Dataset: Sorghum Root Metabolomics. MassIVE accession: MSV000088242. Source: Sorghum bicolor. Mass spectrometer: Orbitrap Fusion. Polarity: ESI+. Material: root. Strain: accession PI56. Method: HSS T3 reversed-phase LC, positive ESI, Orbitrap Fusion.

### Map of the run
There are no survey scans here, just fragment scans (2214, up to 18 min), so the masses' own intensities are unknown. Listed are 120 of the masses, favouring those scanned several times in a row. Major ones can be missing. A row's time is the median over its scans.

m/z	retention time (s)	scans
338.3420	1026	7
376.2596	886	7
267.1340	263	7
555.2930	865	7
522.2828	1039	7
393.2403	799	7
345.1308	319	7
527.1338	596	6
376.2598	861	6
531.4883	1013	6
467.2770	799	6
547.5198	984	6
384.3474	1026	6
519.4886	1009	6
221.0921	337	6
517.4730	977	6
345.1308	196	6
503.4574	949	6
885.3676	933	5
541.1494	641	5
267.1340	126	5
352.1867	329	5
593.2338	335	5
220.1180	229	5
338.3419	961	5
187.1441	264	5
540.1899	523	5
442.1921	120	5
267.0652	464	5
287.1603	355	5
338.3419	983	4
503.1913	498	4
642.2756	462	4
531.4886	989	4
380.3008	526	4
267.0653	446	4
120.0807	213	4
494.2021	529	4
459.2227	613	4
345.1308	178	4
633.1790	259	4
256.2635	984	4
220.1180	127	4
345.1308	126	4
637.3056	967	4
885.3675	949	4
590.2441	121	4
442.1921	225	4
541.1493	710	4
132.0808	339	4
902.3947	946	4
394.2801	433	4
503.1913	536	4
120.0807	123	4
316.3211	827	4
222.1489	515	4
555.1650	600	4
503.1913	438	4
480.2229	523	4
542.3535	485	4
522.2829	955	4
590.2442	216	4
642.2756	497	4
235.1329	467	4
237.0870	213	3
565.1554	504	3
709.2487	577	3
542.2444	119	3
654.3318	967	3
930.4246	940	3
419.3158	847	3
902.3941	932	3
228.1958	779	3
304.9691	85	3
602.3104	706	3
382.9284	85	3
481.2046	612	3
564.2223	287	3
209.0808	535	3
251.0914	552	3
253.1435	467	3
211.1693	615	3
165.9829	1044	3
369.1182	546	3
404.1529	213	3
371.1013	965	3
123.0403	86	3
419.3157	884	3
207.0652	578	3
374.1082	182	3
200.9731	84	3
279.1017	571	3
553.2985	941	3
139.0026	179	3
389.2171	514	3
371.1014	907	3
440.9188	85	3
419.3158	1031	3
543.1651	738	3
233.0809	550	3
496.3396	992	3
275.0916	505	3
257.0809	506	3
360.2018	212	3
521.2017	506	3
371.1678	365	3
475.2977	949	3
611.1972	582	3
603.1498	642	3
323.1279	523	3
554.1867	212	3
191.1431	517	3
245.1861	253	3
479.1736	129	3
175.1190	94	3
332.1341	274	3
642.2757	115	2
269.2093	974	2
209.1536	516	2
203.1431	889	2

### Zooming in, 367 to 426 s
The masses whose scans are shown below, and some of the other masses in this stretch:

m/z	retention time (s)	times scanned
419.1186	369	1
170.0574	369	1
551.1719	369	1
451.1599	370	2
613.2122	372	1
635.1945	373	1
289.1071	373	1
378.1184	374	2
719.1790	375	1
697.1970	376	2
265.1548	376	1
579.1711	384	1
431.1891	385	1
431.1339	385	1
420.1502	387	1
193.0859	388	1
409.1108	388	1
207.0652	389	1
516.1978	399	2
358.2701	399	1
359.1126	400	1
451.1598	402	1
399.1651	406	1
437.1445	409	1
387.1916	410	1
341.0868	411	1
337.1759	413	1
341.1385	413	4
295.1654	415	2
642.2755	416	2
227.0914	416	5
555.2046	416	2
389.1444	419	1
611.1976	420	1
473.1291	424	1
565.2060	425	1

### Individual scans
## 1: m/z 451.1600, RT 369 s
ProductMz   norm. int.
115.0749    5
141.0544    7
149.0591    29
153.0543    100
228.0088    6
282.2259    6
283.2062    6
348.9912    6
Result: C22H27O10+; most likely C22H26O10 as [M+H]+. No structure assigned. Estimated probability 0.84.

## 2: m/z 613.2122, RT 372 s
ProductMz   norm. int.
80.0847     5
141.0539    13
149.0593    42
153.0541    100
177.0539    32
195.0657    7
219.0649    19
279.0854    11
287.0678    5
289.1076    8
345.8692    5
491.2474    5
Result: C28H37O15+; most likely C28H36O15 as [M+H]+. No structure assigned. Estimated probability 0.94. Likely class: Flavonoids.

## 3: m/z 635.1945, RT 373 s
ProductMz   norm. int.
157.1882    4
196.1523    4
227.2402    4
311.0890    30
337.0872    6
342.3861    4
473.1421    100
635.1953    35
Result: Comes out with scan 2, and the two masses fit one molecule, C28H36O15, as [M+H]+ there and [M+Na]+ here. The ion is then C28H36NaO15+.

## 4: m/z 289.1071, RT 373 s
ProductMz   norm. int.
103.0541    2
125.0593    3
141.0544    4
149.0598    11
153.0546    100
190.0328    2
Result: C16H17O5+; most likely C16H16O5 as [M+H]+. No structure assigned. Estimated probability 0.87.

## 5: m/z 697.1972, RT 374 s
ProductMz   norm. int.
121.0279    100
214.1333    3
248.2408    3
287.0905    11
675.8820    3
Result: Ion formula probably C31H37O18+. Estimated probability 0.89.

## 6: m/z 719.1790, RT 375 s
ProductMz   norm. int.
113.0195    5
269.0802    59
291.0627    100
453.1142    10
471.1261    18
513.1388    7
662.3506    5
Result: Ion formula probably C31H36NaO18+. Another ion of the same compound would help confirm this. Estimated probability 0.87.

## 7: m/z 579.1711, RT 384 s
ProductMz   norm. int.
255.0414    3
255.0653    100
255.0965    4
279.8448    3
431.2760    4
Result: Composition C27H31O14+; not identified further. Estimated probability 0.97.
Structure candidates for C27H30O14 [M+H]+, most likely first:
- O=c1c(-c2ccc(O)cc2)coc2cc(OC3OC(CO)C(OC4OC(CO)C(O)C(O)C4O)C(O)C3O)ccc12 (0.37)
- Chrysin 7-O-beta-gentiobioside, O=c1cc(-c2ccccc2)oc2cc(OC3OC(COC4OC(CO)C(O)C(O)C4O)C(O)C(O)C3O)cc(O)c12 (0.04)
- not listed (0.59)

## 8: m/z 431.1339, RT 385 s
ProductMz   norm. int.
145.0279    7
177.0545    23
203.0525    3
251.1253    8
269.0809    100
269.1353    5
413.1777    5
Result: C22H23O9+; most likely C22H22O9 as [M+H]+. No structure assigned. Estimated probability 0.95.

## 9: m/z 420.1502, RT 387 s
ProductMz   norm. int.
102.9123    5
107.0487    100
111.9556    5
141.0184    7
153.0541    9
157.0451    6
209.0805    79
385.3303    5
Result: C17H26NO11+; most likely C17H22O11 as [M+NH4]+. No structure assigned. Estimated probability 0.97.

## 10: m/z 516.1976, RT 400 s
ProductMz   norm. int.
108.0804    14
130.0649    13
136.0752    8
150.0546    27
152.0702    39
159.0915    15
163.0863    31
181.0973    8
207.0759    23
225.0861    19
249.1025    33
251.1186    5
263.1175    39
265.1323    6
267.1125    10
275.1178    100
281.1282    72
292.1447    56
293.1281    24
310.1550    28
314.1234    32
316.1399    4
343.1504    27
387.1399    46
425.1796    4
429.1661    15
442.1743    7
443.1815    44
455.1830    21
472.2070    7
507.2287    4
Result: C25H30N3O9+; most likely C25H29N3O9 as [M+H]+. No structure assigned. Estimated probability 0.87.
Structure candidates for C25H29N3O9 [M+H]+, most likely first:
- Cc1ncc(COC2OC(CO)C(O)C(O)C2O)c(C2NC(C(=O)O)Cc3c2[nH]c2ccccc32)c1O (in silico) (0.21)
- not listed (0.79)

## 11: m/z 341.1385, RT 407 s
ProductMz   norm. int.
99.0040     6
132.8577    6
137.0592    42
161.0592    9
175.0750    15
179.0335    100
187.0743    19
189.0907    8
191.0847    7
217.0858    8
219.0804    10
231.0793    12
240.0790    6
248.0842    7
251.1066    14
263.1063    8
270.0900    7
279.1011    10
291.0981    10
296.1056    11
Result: C20H21O5+; most likely C20H20O5 as [M+H]+. No structure assigned. Estimated probability 0.72.

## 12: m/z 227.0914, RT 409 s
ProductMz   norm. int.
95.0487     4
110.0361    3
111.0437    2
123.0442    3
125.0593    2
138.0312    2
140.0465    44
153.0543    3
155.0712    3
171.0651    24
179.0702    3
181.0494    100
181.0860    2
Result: Mass differences fit C2H6O to 181.0494. [M+H]+ of C11H14O5; a weak lead is COc1cc(C(=O)CCO)cc(OC)c1O or something close to it. Estimated probability 0.52. Likely class: Organooxygen compounds.
Structure candidates for C11H14O5 [M+H]+, most likely first:
- COc1cc(C(=O)CCO)cc(OC)c1O (0.33)
- 3-hydroxy-1-(3-hydroxy-4,5-dimethoxyphenyl)propan-1-one, COc1cc(C(=O)CCO)cc(O)c1OC (0.04)
- not listed (0.63)

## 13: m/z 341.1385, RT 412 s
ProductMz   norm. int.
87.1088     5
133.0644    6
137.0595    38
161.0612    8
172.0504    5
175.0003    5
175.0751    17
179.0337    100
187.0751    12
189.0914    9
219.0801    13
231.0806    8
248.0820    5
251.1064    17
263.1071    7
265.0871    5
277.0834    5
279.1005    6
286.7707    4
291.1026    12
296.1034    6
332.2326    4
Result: C20H21O5+; most likely C20H20O5 as [M+H]+. No structure assigned. Estimated probability 0.72.

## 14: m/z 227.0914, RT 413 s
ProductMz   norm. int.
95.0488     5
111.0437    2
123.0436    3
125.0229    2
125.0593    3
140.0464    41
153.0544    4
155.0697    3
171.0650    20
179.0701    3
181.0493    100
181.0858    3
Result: Mass differences fit C2H6O to 181.0493. [M+H]+ of C11H14O5; a weak lead is COc1cc(C(=O)CCO)cc(OC)c1O or something close to it. Estimated probability 0.52.
Structure candidates for C11H14O5 [M+H]+, most likely first:
- COc1cc(C(=O)CCO)cc(OC)c1O (0.33)
- 3-hydroxy-1-(3-hydroxy-4,5-dimethoxyphenyl)propan-1-one, COc1cc(C(=O)CCO)cc(O)c1OC (0.04)
- not listed (0.63)

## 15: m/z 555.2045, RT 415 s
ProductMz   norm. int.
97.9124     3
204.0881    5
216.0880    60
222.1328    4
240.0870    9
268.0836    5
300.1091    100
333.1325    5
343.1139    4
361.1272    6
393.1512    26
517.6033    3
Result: Mass differences fit C6H10O5 to 393.1512.

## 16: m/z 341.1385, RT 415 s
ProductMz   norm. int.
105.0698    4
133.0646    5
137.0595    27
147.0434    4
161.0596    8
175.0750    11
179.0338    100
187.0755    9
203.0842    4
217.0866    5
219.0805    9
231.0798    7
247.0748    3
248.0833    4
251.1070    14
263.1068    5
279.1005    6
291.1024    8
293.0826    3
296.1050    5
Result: C20H21O5+; most likely C20H20O5 as [M+H]+. No structure assigned. Estimated probability 0.73.

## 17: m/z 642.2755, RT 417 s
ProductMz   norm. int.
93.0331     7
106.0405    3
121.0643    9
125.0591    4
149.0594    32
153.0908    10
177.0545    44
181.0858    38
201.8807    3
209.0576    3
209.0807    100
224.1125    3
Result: C30H44NO14+; most likely C30H40O14 as [M+NH4]+. No structure assigned. Estimated probability 0.90.

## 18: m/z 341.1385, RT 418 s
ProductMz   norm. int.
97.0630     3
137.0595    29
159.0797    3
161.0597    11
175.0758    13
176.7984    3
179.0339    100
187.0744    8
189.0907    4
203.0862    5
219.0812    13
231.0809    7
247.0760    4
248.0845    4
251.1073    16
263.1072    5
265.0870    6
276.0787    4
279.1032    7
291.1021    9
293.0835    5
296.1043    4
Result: C20H21O5+; most likely C20H20O5 as [M+H]+. No structure assigned. Estimated probability 0.72.

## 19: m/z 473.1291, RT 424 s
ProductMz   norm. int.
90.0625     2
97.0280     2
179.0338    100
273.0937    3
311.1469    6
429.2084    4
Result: C20H25O13+; most likely C20H24O13 as [M+H]+. No structure assigned. Estimated probability 0.99.
Structure candidates for C20H24O13 [M+H]+, most likely first:
- O=c1ccc2cc(OC3OC(COC4OCC(O)(CO)C4O)C(O)C(O)C3O)c(O)cc2o1 (0.07)
- O=c1ccc2cc(O)c(OC3OC(COC4OCC(O)(CO)C4O)C(O)C(O)C3O)cc2o1 (0.03)
- not listed (0.90)

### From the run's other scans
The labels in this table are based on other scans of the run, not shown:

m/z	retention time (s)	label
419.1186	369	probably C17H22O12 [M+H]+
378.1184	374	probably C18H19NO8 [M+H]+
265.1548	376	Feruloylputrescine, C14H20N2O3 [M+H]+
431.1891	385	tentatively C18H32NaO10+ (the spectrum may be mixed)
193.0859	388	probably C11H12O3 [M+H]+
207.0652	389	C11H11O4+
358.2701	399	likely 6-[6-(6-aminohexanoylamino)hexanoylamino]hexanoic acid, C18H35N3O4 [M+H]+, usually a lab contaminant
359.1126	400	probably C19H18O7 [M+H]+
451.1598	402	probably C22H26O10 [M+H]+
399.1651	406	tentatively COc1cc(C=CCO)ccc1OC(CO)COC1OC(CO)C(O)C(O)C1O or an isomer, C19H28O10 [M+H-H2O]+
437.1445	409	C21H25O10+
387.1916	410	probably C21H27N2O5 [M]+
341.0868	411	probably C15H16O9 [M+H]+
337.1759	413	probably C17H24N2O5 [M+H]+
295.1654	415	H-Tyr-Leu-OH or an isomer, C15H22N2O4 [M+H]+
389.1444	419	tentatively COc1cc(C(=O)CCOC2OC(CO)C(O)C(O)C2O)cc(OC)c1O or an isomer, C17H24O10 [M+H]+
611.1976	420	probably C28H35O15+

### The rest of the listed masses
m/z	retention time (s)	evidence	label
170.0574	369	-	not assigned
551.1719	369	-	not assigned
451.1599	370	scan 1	probably C22H26O10 [M+H]+
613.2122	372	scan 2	probably C28H36O15 [M+H]+
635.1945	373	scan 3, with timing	probably [M+Na]+ of the molecule that gives 613.2122 (C28H36O15)
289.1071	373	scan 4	probably C16H16O5 [M+H]+
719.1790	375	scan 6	tentatively C31H36NaO18+
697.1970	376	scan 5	tentatively C31H37O18+
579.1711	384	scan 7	C27H31O14+
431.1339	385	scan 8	probably C22H22O9 [M+H]+
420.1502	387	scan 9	probably C17H22O11 [M+NH4]+
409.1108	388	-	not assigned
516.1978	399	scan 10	probably C25H29N3O9 [M+H]+
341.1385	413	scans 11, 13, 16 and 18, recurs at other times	probably C20H20O5 [M+H]+ (perhaps background, or a peak's tail)
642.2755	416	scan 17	probably C30H40O14 [M+NH4]+
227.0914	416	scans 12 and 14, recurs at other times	tentatively COc1cc(C(=O)CCO)cc(OC)c1O or an isomer, C11H14O5 [M+H]+ (perhaps background, or a peak's tail)
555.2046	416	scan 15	not assigned
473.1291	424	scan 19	probably C20H24O13 [M+H]+
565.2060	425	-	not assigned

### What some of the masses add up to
- At 372 s, 2 masses probably come from one molecule, C28H36O15: 613.2122 [M+H]+ and 635.1945 [M+Na]+.